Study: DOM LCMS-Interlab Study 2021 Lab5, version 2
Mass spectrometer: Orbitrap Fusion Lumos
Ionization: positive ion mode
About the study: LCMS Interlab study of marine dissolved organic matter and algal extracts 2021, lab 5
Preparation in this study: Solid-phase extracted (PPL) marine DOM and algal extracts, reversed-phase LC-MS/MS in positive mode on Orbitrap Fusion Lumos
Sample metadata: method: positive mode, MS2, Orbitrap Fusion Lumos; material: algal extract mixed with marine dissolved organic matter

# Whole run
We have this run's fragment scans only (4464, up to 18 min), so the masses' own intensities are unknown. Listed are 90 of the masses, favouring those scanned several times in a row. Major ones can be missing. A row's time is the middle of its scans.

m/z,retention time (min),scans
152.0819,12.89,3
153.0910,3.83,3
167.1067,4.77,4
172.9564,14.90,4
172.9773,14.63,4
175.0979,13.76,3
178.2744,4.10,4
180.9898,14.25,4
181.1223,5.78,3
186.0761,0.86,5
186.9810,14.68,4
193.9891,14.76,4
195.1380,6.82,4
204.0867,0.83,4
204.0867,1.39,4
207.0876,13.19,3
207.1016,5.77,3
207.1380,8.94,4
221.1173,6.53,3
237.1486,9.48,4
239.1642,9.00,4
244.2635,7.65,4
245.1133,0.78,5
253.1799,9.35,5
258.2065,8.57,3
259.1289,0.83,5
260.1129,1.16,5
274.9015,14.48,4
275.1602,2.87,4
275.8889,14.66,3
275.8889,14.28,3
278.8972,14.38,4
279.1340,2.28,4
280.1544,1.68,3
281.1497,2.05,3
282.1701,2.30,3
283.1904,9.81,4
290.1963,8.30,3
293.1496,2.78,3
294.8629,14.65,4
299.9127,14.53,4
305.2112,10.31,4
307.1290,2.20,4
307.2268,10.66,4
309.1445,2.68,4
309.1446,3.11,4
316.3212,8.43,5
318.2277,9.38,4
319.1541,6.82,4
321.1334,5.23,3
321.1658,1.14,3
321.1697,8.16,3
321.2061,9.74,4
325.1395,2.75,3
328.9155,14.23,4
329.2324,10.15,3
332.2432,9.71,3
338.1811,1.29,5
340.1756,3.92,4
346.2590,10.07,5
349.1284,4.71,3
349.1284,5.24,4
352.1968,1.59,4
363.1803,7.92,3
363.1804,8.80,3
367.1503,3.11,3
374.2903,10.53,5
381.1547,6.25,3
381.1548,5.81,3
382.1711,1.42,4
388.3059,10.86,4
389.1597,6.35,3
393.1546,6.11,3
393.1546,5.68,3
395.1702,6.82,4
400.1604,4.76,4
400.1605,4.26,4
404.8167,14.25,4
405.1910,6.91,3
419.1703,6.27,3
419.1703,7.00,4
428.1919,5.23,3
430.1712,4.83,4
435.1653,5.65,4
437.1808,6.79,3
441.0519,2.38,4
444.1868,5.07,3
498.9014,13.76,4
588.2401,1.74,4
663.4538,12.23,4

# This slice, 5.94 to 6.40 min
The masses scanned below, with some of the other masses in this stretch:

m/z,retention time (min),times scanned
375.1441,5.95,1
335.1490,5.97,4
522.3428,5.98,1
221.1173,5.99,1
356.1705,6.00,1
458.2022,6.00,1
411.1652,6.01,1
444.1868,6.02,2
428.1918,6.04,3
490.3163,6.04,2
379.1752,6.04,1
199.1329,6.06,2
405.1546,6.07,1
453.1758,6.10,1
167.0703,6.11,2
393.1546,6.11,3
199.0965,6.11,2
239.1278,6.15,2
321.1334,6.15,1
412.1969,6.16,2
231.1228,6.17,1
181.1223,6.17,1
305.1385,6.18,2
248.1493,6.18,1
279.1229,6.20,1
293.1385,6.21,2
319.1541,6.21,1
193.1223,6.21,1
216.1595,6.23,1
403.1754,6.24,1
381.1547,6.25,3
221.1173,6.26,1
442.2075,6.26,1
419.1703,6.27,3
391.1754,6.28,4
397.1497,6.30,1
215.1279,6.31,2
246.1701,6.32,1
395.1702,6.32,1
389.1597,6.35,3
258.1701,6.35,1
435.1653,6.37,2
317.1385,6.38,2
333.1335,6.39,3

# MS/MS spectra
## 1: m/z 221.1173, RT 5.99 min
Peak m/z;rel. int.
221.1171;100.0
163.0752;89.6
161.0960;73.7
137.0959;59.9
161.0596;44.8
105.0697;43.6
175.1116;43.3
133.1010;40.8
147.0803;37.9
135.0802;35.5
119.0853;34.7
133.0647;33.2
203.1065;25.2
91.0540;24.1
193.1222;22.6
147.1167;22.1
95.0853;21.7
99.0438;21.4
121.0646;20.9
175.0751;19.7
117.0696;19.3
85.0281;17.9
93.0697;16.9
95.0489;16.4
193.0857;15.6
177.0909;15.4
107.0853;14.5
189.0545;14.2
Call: The ion is C13H17O3+. Confidence 1.00.
Structure candidates for C13H16O3 [M+H]+, most likely first: 34% CC(=O)C=CC12OC1(C)C=CC(=O)C2(C)C; 66% something else
Peak assignments: 85.0281 C4H5O2+; 91.0540 C7H7+; 93.0697 C7H9+; 95.0489 C6H7O+; 95.0853 C7H11+; 99.0438 C5H7O2+; 105.0697 C8H9+; 107.0853 C8H11+; 117.0696 C9H9+; 119.0853 C9H11+; 121.0646 C8H9O+; 133.0647 C9H9O+ (loss of C4H8O2); 133.1010 C10H13+ (loss of C3H4O3); 135.0802 C9H11O+ (loss of C4H6O2); 137.0959 C9H13O+ (loss of C4H4O2); 147.0803 C10H11O+ (loss of C3H6O2); 147.1167 C11H15+ (loss of C2H2O3); 161.0596 C10H9O2+ (loss of C3H8O); 161.0960 C11H13O+ (loss of C2H4O2); 163.0752 C10H11O2+ (loss of C3H6O); 175.0751 C11H11O2+ (loss of C2H6O); 175.1116 C12H15O+ (loss of CH2O2); 177.0909 C11H13O2+ (loss of C2H4O); 193.0857 C11H13O3+ (loss of C2H4); 193.1222 C12H17O2+ (loss of CO); 203.1065 C13H15O2+ (loss of H2O); 221.1171 precursor

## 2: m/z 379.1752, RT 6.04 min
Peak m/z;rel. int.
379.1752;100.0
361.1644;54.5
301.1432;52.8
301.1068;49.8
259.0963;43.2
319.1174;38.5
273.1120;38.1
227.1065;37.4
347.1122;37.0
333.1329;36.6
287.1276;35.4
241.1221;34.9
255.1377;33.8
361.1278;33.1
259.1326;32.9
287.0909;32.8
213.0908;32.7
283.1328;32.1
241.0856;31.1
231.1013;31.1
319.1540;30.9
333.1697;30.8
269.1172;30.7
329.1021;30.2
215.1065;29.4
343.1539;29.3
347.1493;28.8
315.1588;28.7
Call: Ion C20H27O7+, likely [M+H]+ of C20H26O7; structure open. Confidence 0.93.
Peak assignments: 213.0908 C14H13O2+; 215.1065 C14H15O2+; 227.1065 C15H15O2+; 231.1013 C14H15O3+; 241.1221 C16H17O2+; 255.1377 C17H19O2+; 259.0963 C15H15O4+; 259.1326 C16H19O3+; 269.1172 C17H17O3+; 273.1120 C16H17O4+; 283.1328 C18H19O3+; 287.1276 C17H19O4+ (loss of C3H8O3); 301.1068 C17H17O5+; 301.1432 C18H21O4+ (loss of C2H6O3); 315.1588 C19H23O4+ (loss of CH2O2 + H2O); 319.1174 C17H19O6+ (loss of C3H8O); 319.1540 C18H23O5+ (loss of C2H4O2); 333.1329 C18H21O6+ (loss of C2H6O); 333.1697 C19H25O5+ (loss of CH2O2); 343.1539 C20H23O5+ (loss of 2 H2O); 347.1493 C19H23O6+ (loss of CH4O); 361.1644 C20H25O6+ (loss of H2O); 379.1752 precursor

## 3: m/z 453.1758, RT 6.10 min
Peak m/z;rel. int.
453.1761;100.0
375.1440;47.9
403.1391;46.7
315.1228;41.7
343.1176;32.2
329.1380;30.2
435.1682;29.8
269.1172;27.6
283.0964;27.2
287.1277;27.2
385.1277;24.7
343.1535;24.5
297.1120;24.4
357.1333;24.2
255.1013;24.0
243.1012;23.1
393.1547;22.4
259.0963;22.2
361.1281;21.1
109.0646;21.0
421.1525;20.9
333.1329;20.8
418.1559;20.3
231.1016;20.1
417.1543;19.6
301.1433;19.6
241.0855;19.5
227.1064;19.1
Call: The ion is C22H29O10+. Confidence 1.00.
Peak assignments: 109.0646 C7H9O+; 227.1064 C15H15O2+; 231.1016 C14H15O3+; 241.0855 C15H13O3+; 243.1012 C15H15O3+; 255.1013 C16H15O3+; 259.0963 C15H15O4+; 269.1172 C17H17O3+; 287.1277 C17H19O4+; 301.1433 C18H21O4+; 315.1228 C18H19O5+; 329.1380 C19H21O5+; 333.1329 C18H21O6+; 343.1176 C19H19O6+; 343.1535 C20H23O5+; 357.1333 C20H21O6+; 361.1281 C19H21O7+ (loss of C3H8O3); 375.1440 C20H23O7+ (loss of C2H6O3); 385.1277 C21H21O7+; 393.1547 C20H25O8+ (loss of C2H4O2); 403.1391 C21H23O8+; 417.1543 C22H25O8+ (loss of 2 H2O); 453.1761 precursor

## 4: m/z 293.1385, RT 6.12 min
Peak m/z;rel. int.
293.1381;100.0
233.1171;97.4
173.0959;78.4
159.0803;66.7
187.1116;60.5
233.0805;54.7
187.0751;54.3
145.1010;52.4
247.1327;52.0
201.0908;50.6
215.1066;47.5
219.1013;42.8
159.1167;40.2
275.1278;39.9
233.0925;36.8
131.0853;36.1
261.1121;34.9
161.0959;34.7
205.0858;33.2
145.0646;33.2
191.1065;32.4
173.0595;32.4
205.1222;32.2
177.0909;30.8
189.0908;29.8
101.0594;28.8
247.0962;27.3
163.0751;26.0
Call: The ion is C16H21O5+. Confidence 1.00.
Peak assignments: 101.0594 C5H9O2+; 131.0853 C10H11+; 145.0646 C10H9O+; 145.1010 C11H13+; 159.0803 C11H11O+; 159.1167 C12H15+; 161.0959 C11H13O+; 163.0751 C10H11O2+; 173.0595 C11H9O2+; 173.0959 C12H13O+; 177.0909 C11H13O2+; 187.0751 C12H11O2+; 187.1116 C13H15O+; 189.0908 C12H13O2+; 191.1065 C12H15O2+; 201.0908 C13H13O2+ (loss of C3H8O3); 205.0858 C12H13O3+ (loss of C4H8O2); 205.1222 C13H17O2+ (loss of C3H4O3); 215.1066 C14H15O2+ (loss of C2H6O3); 219.1013 C13H15O3+ (loss of C3H6O2); 233.0805 C13H13O4+ (loss of C3H8O); 233.1171 C14H17O3+ (loss of C2H4O2); 247.0962 C14H15O4+ (loss of C2H6O); 247.1327 C15H19O3+ (loss of CH2O2); 261.1121 C15H17O4+ (loss of CH4O); 275.1278 C16H19O4+ (loss of H2O); 293.1381 precursor

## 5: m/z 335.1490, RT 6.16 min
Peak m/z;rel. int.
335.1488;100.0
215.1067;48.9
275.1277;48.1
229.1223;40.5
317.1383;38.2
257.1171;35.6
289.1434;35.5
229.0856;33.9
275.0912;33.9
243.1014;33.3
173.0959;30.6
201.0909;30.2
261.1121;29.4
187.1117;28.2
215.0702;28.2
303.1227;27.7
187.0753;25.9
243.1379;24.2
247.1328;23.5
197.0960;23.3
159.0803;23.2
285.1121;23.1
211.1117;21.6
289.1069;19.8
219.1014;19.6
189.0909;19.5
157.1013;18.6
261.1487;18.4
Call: The ion is C18H23O6+. Confidence 1.00.
Peak assignments: 157.1013 C12H13+; 159.0803 C11H11O+; 173.0959 C12H13O+; 187.0753 C12H11O2+; 187.1117 C13H15O+; 189.0909 C12H13O2+; 197.0960 C14H13O+; 201.0909 C13H13O2+; 211.1117 C15H15O+; 215.0702 C13H11O3+; 215.1067 C14H15O2+; 219.1014 C13H15O3+; 229.0856 C14H13O3+; 229.1223 C15H17O2+; 243.1014 C15H15O3+ (loss of C3H8O3); 243.1379 C16H19O2+ (loss of C2H4O4); 247.1328 C15H19O3+ (loss of C3H4O3); 257.1171 C16H17O3+ (loss of C2H6O3); 261.1121 C15H17O4+ (loss of C3H6O2); 261.1487 C16H21O3+ (loss of C2H2O3); 275.0912 C15H15O5+ (loss of C3H8O); 275.1277 C16H19O4+ (loss of C2H4O2); 285.1121 C17H17O4+; 289.1069 C16H17O5+ (loss of C2H6O); 289.1434 C17H21O4+ (loss of CH2O2); 303.1227 C17H19O5+ (loss of CH4O); 317.1383 C18H21O5+ (loss of H2O); 335.1488 precursor

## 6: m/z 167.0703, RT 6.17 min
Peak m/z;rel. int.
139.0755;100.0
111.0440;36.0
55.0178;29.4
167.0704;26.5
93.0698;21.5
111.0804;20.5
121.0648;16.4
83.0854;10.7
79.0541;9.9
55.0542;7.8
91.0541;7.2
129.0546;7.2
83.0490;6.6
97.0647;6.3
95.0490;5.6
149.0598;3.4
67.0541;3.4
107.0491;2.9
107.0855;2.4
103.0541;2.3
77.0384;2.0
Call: The ion is C9H11O3+. Confidence 1.00.
Peak assignments: 55.0178 C3H3O+; 55.0542 C4H7+; 79.0541 C6H7+ (loss of C3H4O3); 83.0490 C5H7O+ (loss of C4H4O2); 83.0854 C6H11+ (loss of C3O3); 91.0541 C7H7+ (loss of C2H4O3); 93.0698 C7H9+ (loss of C2H2O3); 95.0490 C6H7O+ (loss of C3H4O2); 97.0647 C6H9O+ (loss of C3H2O2); 111.0440 C6H7O2+ (loss of C3H4O); 111.0804 C7H11O+ (loss of C2O2); 121.0648 C8H9O+ (loss of CH2O2); 129.0546 C6H9O3+ (loss of C3H2); 139.0755 C8H11O2+ (loss of CO); 167.0704 precursor

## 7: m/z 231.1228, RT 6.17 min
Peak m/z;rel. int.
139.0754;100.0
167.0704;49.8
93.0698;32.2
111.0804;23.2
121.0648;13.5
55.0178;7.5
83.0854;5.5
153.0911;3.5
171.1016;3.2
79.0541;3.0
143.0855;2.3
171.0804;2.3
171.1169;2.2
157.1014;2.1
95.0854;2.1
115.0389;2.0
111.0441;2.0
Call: Ion C11H19O5+, likely [M+H]+ of C11H18O5; structure open. Confidence 0.98.
Structure candidates for C11H18O5 [M+H]+, most likely first: 18% dimethyl 4-oxononanedioate, COC(=O)CCCCC(=O)CCC(=O)OC; 82% something else
Peak assignments: 55.0178 C3H3O+; 83.0854 C6H11+; 93.0698 C7H9+; 111.0804 C7H11O+; 121.0648 C8H9O+; 139.0754 C8H11O2+ (loss of C3H8O3); 167.0704 C9H11O3+

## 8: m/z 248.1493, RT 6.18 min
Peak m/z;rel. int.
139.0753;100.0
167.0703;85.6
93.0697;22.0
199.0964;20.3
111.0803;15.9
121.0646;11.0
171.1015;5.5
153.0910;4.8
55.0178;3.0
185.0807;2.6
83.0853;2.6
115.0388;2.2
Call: Appears at about the same time as scan 7, and the two masses fit one molecule, C11H18O5, as [M+H]+ there and [M+NH4]+ here. The ion is then C11H22NO5+.
Peak assignments: 93.0697 C7H9+; 111.0803 C7H11O+; 121.0646 C8H9O+; 139.0753 C8H11O2+; 153.0910 C9H13O2+; 167.0703 C9H11O3+; 171.1015 C9H15O3+ (loss of C2H7NO2); 199.0964 C10H15O4+

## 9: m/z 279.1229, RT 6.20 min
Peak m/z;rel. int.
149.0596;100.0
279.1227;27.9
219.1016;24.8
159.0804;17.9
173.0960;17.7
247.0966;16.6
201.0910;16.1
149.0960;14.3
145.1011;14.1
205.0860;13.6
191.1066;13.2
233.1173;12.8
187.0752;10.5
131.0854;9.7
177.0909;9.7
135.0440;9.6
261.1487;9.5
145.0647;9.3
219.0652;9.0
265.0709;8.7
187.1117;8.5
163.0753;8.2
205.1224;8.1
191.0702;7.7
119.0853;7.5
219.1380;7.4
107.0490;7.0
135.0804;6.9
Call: The ion is C15H19O5+. Confidence 1.00.
Peak assignments: 107.0490 C7H7O+; 119.0853 C9H11+; 131.0854 C10H11+; 135.0440 C8H7O2+; 135.0804 C9H11O+; 145.0647 C10H9O+; 145.1011 C11H13+; 149.0596 C9H9O2+; 149.0960 C10H13O+; 159.0804 C11H11O+; 163.0753 C10H11O2+; 173.0960 C12H13O+; 177.0909 C11H13O2+; 187.0752 C12H11O2+ (loss of C3H8O3); 187.1117 C13H15O+ (loss of C2H4O4); 191.0702 C11H11O3+ (loss of C4H8O2); 191.1066 C12H15O2+ (loss of C3H4O3); 201.0910 C13H13O2+ (loss of C2H6O3); 205.0860 C12H13O3+ (loss of C3H6O2); 205.1224 C13H17O2+ (loss of C2H2O3); 219.0652 C12H11O4+ (loss of C3H8O); 219.1016 C13H15O3+ (loss of C2H4O2); 233.1173 C14H17O3+ (loss of CH2O2); 247.0966 C14H15O4+ (loss of CH4O); 279.1227 precursor

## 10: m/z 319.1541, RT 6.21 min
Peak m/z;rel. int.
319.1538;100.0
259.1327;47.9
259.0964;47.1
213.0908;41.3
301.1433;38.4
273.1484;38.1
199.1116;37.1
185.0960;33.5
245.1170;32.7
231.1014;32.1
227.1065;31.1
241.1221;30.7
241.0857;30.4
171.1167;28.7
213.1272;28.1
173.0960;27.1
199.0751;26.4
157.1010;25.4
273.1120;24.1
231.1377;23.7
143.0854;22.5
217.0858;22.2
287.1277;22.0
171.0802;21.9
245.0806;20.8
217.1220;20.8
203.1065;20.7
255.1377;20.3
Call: The ion is C18H23O5+. Confidence 1.00.
Peak assignments: 143.0854 C11H11+; 157.1010 C12H13+; 171.0802 C12H11O+; 171.1167 C13H15+; 173.0960 C12H13O+; 185.0960 C13H13O+; 199.0751 C13H11O2+; 199.1116 C14H15O+; 203.1065 C13H15O2+; 213.0908 C14H13O2+; 213.1272 C15H17O+; 217.0858 C13H13O3+; 217.1220 C14H17O2+; 227.1065 C15H15O2+ (loss of C3H8O3); 231.1014 C14H15O3+ (loss of C4H8O2); 231.1377 C15H19O2+ (loss of C3H4O3); 241.0857 C15H13O3+; 241.1221 C16H17O2+ (loss of C2H6O3); 245.0806 C14H13O4+ (loss of C4H10O); 245.1170 C15H17O3+ (loss of C3H6O2); 255.1377 C17H19O2+ (loss of CH2O2 + H2O); 259.0964 C15H15O4+ (loss of C3H8O); 259.1327 C16H19O3+ (loss of C2H4O2); 273.1120 C16H17O4+ (loss of C2H6O); 273.1484 C17H21O3+ (loss of CH2O2); 287.1277 C17H19O4+ (loss of CH4O); 301.1433 C18H21O4+ (loss of H2O); 319.1538 precursor

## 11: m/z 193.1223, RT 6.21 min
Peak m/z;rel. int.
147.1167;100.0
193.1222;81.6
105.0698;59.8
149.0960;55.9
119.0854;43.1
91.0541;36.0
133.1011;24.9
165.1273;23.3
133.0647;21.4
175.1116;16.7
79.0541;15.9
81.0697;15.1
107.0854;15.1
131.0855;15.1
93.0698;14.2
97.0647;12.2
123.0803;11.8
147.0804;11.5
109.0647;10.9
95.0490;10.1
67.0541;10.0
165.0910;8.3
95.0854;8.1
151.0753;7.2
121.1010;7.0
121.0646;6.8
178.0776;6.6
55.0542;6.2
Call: The ion is C12H17O2+. Confidence 1.00.
Peak assignments: 55.0542 C4H7+; 67.0541 C5H7+; 79.0541 C6H7+; 81.0697 C6H9+; 91.0541 C7H7+; 93.0698 C7H9+; 95.0490 C6H7O+ (loss of C6H10O); 95.0854 C7H11+ (loss of C5H6O2); 97.0647 C6H9O+ (loss of C6H8O); 105.0698 C8H9+ (loss of C4H8O2); 107.0854 C8H11+ (loss of C4H6O2); 109.0647 C7H9O+ (loss of C5H8O); 119.0854 C9H11+ (loss of C3H6O2); 121.0646 C8H9O+ (loss of C4H8O); 121.1010 C9H13+ (loss of C3H4O2); 123.0803 C8H11O+ (loss of C4H6O); 131.0855 C10H11+ (loss of C2H6O2); 133.0647 C9H9O+ (loss of C3H8O); 133.1011 C10H13+ (loss of C2H4O2); 147.0804 C10H11O+ (loss of C2H6O); 147.1167 C11H15+ (loss of CH2O2); 149.0960 C10H13O+ (loss of C2H4O); 151.0753 C9H11O2+ (loss of C3H6); 165.0910 C10H13O2+ (loss of C2H4); 165.1273 C11H17O+ (loss of CO); 175.1116 C12H15O+ (loss of H2O); 193.1222 precursor

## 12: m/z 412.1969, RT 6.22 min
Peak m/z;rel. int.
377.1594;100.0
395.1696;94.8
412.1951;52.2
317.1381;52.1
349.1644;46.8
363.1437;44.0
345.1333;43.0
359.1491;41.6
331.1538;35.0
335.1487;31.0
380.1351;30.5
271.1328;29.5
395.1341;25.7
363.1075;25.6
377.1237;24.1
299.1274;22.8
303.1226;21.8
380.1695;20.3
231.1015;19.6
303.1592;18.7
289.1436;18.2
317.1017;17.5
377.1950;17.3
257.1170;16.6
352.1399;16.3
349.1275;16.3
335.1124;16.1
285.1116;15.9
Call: The ion is C20H30NO8+. Confidence 1.00.
Peak assignments: 231.1015 C14H15O3+; 271.1328 C17H19O3+; 285.1116 C17H17O4+; 289.1436 C17H21O4+; 299.1274 C18H19O4+; 303.1226 C17H19O5+; 303.1592 C18H23O4+; 317.1017 C17H17O6+; 317.1381 C18H21O5+; 331.1538 C19H23O5+; 335.1124 C17H19O7+; 335.1487 C18H23O6+ (loss of C2H7NO2); 345.1333 C19H21O6+; 349.1275 C18H21O7+; 349.1644 C19H25O6+ (loss of CH5NO2); 359.1491 C20H23O6+ (loss of 2 H2O + NH3); 363.1437 C19H23O7+; 377.1594 C20H25O7+ (loss of H2O + NH3); 380.1695 C19H26NO7+ (loss of CH4O); 395.1696 C20H27O8+ (loss of NH3); 412.1951 precursor

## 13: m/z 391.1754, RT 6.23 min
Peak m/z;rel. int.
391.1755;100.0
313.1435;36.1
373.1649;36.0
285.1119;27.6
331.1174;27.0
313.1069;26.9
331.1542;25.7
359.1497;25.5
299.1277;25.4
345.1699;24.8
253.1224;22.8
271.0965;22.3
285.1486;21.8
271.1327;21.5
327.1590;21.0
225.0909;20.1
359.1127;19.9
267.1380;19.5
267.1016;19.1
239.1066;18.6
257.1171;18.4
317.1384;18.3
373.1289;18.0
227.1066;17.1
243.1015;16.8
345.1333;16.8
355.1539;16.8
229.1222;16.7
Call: The ion is C21H27O7+. Confidence 0.95.
Peak assignments: 225.0909 C15H13O2+; 227.1066 C15H15O2+; 229.1222 C15H17O2+; 239.1066 C16H15O2+; 243.1015 C15H15O3+; 253.1224 C17H17O2+; 257.1171 C16H17O3+; 267.1380 C18H19O2+; 271.0965 C16H15O4+; 271.1327 C17H19O3+; 285.1119 C17H17O4+; 285.1486 C18H21O3+; 299.1277 C18H19O4+ (loss of C3H8O3); 313.1069 C18H17O5+; 313.1435 C19H21O4+ (loss of C2H6O3); 317.1384 C18H21O5+ (loss of C3H6O2); 327.1590 C20H23O4+ (loss of CH2O2 + H2O); 331.1174 C18H19O6+ (loss of C3H8O); 331.1542 C19H23O5+ (loss of C2H4O2); 345.1333 C19H21O6+ (loss of C2H6O); 345.1699 C20H25O5+ (loss of CH2O2); 355.1539 C21H23O5+ (loss of 2 H2O); 373.1649 C21H25O6+ (loss of H2O); 391.1755 precursor

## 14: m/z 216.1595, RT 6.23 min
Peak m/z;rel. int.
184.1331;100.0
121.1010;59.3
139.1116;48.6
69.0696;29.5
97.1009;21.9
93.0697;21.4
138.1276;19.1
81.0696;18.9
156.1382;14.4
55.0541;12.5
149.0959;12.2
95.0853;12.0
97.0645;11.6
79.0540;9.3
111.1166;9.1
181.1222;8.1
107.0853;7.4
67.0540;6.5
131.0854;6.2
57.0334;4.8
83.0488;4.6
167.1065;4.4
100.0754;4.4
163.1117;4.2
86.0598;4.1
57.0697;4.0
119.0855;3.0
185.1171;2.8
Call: The ion is C11H22NO3+. Confidence 1.00.
Peak assignments: 55.0541 C4H7+; 57.0334 C3H5O+; 67.0540 C5H7+; 69.0696 C5H9+; 79.0540 C6H7+; 81.0696 C6H9+; 83.0488 C5H7O+; 86.0598 C4H8NO+; 93.0697 C7H9+; 95.0853 C7H11+; 97.0645 C6H9O+; 97.1009 C7H13+; 100.0754 C5H10NO+; 107.0853 C8H11+; 111.1166 C8H15+; 121.1010 C9H13+; 131.0854 C10H11+; 138.1276 C9H16N+ (loss of C2H6O3); 139.1116 C9H15O+ (loss of C2H7NO2); 149.0959 C10H13O+; 156.1382 C9H18NO+ (loss of C2H4O2); 163.1117 C11H15O+ (loss of 2 H2O + NH3); 167.1065 C10H15O2+; 181.1222 C11H17O2+ (loss of H2O + NH3); 184.1331 C10H18NO2+ (loss of CH4O)

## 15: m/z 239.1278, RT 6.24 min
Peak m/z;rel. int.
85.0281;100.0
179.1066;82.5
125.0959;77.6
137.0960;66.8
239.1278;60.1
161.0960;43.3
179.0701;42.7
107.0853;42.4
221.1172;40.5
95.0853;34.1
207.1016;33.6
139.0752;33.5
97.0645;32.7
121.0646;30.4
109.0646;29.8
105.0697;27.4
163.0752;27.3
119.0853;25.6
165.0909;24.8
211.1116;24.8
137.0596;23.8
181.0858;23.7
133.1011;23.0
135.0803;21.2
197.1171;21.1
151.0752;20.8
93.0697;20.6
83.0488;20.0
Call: Ion C13H19O4+, likely [M+H]+ of C13H18O4; structure open. Confidence 0.95.
Peak assignments: 83.0488 C5H7O+; 85.0281 C4H5O2+; 93.0697 C7H9+; 95.0853 C7H11+; 97.0645 C6H9O+; 105.0697 C8H9+; 107.0853 C8H11+; 109.0646 C7H9O+; 119.0853 C9H11+; 121.0646 C8H9O+; 125.0959 C8H13O+; 133.1011 C10H13+; 135.0803 C9H11O+; 137.0596 C8H9O2+; 137.0960 C9H13O+; 139.0752 C8H11O2+; 151.0752 C9H11O2+ (loss of C4H8O2); 161.0960 C11H13O+ (loss of C2H6O3); 163.0752 C10H11O2+ (loss of C3H8O2); 165.0909 C10H13O2+ (loss of C3H6O2); 179.0701 C10H11O3+ (loss of C3H8O); 179.1066 C11H15O2+ (loss of C2H4O2); 181.0858 C10H13O3+ (loss of C3H6O); 197.1171 C11H17O3+ (loss of C2H2O); 207.1016 C12H15O3+ (loss of CH4O); 221.1172 C13H17O3+ (loss of H2O); 239.1278 precursor

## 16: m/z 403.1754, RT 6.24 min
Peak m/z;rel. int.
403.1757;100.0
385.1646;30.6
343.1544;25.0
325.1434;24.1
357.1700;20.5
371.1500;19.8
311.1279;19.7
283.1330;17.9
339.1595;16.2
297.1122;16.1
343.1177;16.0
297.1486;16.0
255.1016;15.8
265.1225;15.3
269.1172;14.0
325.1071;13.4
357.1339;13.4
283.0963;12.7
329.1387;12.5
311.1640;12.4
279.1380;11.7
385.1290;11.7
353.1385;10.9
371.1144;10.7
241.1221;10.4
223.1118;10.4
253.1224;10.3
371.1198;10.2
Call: The ion is C22H27O7+. Confidence 1.00.
Peak assignments: 223.1118 C16H15O+; 241.1221 C16H17O2+; 253.1224 C17H17O2+; 255.1016 C16H15O3+; 265.1225 C18H17O2+; 269.1172 C17H17O3+; 279.1380 C19H19O2+; 283.0963 C17H15O4+; 283.1330 C18H19O3+; 297.1122 C18H17O4+; 297.1486 C19H21O3+; 311.1279 C19H19O4+ (loss of C3H8O3); 311.1640 C20H23O3+ (loss of C2H4O4); 325.1071 C19H17O5+; 325.1434 C20H21O4+ (loss of C2H6O3); 329.1387 C19H21O5+ (loss of C3H6O2); 339.1595 C21H23O4+ (loss of CH2O2 + H2O); 343.1177 C19H19O6+ (loss of C3H8O); 343.1544 C20H23O5+ (loss of C2H4O2); 353.1385 C21H21O5+; 357.1700 C21H25O5+ (loss of CH2O2); 385.1646 C22H25O6+ (loss of H2O); 403.1757 precursor

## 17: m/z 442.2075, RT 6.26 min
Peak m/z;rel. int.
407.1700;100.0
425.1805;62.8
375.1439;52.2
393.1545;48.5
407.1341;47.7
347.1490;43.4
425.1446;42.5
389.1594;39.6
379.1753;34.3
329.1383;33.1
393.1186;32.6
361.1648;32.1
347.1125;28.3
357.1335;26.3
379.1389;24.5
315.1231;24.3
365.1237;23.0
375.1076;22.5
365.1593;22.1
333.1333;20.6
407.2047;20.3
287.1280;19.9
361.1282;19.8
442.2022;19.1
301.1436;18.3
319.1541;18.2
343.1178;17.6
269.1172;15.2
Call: Ion C21H32NO9+, likely [M+NH4]+ of C21H28O9; structure open. Confidence 0.96.
Peak assignments: 301.1436 C18H21O4+; 315.1231 C18H19O5+; 319.1541 C18H23O5+; 329.1383 C19H21O5+; 333.1333 C18H21O6+; 343.1178 C19H19O6+; 347.1125 C18H19O7+; 347.1490 C19H23O6+; 357.1335 C20H21O6+; 361.1282 C19H21O7+; 361.1648 C20H25O6+; 365.1593 C19H25O7+ (loss of C2H7NO2); 375.1439 C20H23O7+; 379.1389 C19H23O8+; 379.1753 C20H27O7+ (loss of CH5NO2); 389.1594 C21H25O7+ (loss of 2 H2O + NH3); 393.1545 C20H25O8+; 407.1700 C21H27O8+ (loss of H2O + NH3); 425.1805 C21H29O9+ (loss of NH3); 442.2022 precursor

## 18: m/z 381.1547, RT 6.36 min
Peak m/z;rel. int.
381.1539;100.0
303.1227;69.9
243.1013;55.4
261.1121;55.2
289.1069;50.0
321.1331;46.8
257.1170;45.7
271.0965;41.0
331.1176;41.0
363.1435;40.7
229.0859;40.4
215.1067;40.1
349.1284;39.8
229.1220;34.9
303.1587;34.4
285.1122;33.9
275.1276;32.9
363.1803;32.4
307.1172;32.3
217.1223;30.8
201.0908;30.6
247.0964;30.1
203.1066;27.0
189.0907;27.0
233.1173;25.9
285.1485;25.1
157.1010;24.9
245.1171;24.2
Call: The ion is C19H25O8+. Confidence 1.00.
Peak assignments: 157.1010 C12H13+; 189.0907 C12H13O2+; 201.0908 C13H13O2+; 203.1066 C13H15O2+; 215.1067 C14H15O2+; 217.1223 C14H17O2+; 229.0859 C14H13O3+; 229.1220 C15H17O2+; 233.1173 C14H17O3+; 243.1013 C15H15O3+; 245.1171 C15H17O3+; 247.0964 C14H15O4+; 257.1170 C16H17O3+; 261.1121 C15H17O4+; 271.0965 C16H15O4+; 275.1276 C16H19O4+; 285.1122 C17H17O4+; 285.1485 C18H21O3+ (loss of CH4O5); 289.1069 C16H17O5+ (loss of C3H8O3); 303.1227 C17H19O5+ (loss of C2H6O3); 303.1587 C18H23O4+ (loss of CH2O4); 307.1172 C16H19O6+ (loss of C3H6O2); 321.1331 C17H21O6+ (loss of C2H4O2); 331.1176 C18H19O6+; 349.1284 C18H21O7+ (loss of CH4O); 363.1435 C19H23O7+ (loss of H2O); 381.1539 precursor

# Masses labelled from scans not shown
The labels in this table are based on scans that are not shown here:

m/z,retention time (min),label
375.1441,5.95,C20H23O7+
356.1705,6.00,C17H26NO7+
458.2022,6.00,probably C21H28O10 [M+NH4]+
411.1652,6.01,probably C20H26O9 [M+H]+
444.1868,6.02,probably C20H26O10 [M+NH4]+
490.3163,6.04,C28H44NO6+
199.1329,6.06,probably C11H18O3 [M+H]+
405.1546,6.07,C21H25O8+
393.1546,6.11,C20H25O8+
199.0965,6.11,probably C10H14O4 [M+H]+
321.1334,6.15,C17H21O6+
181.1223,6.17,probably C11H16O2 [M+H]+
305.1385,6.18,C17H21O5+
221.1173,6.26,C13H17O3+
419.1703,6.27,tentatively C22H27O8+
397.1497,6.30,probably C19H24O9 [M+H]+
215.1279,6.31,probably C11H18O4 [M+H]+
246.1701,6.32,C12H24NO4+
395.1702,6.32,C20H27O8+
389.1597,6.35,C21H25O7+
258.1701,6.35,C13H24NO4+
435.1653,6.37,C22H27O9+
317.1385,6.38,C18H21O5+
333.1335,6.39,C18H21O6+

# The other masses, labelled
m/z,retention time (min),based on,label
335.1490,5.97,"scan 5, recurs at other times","C18H23O6+ (perhaps background, or a peak's tail)"
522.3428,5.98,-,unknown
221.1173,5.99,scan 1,C13H17O3+
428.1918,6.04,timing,probably [M+NH4]+ of the molecule that gives 411.1652 (C20H26O9)
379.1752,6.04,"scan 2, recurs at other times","probably C20H26O7 [M+H]+ (perhaps background, or a peak's tail)"
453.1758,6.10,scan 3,C22H29O10+
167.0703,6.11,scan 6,C9H11O3+
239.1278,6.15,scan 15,probably C13H18O4 [M+H]+
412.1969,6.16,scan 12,C20H30NO8+
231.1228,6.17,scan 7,probably C11H18O5 [M+H]+
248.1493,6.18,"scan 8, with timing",probably [M+NH4]+ of the molecule that gives 231.1228 (C11H18O5)
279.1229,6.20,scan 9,C15H19O5+
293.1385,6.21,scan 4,C16H21O5+
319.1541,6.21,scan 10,C18H23O5+
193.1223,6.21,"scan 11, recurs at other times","C12H17O2+ (perhaps background, or a peak's tail)"
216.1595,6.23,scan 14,C11H22NO3+
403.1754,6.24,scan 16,C22H27O7+
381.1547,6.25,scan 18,C19H25O8+
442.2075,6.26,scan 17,probably C21H28O9 [M+NH4]+
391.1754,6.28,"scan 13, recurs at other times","C21H27O7+ (perhaps background, or a peak's tail)"

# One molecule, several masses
- At 6.01 min, 2 masses probably come from one molecule, C20H26O9: 411.1652 [M+H]+ and 428.1918 [M+NH4]+.
- At 6.17 min, 2 masses probably come from one molecule, C11H18O5: 231.1228 [M+H]+ and 248.1493 [M+NH4]+.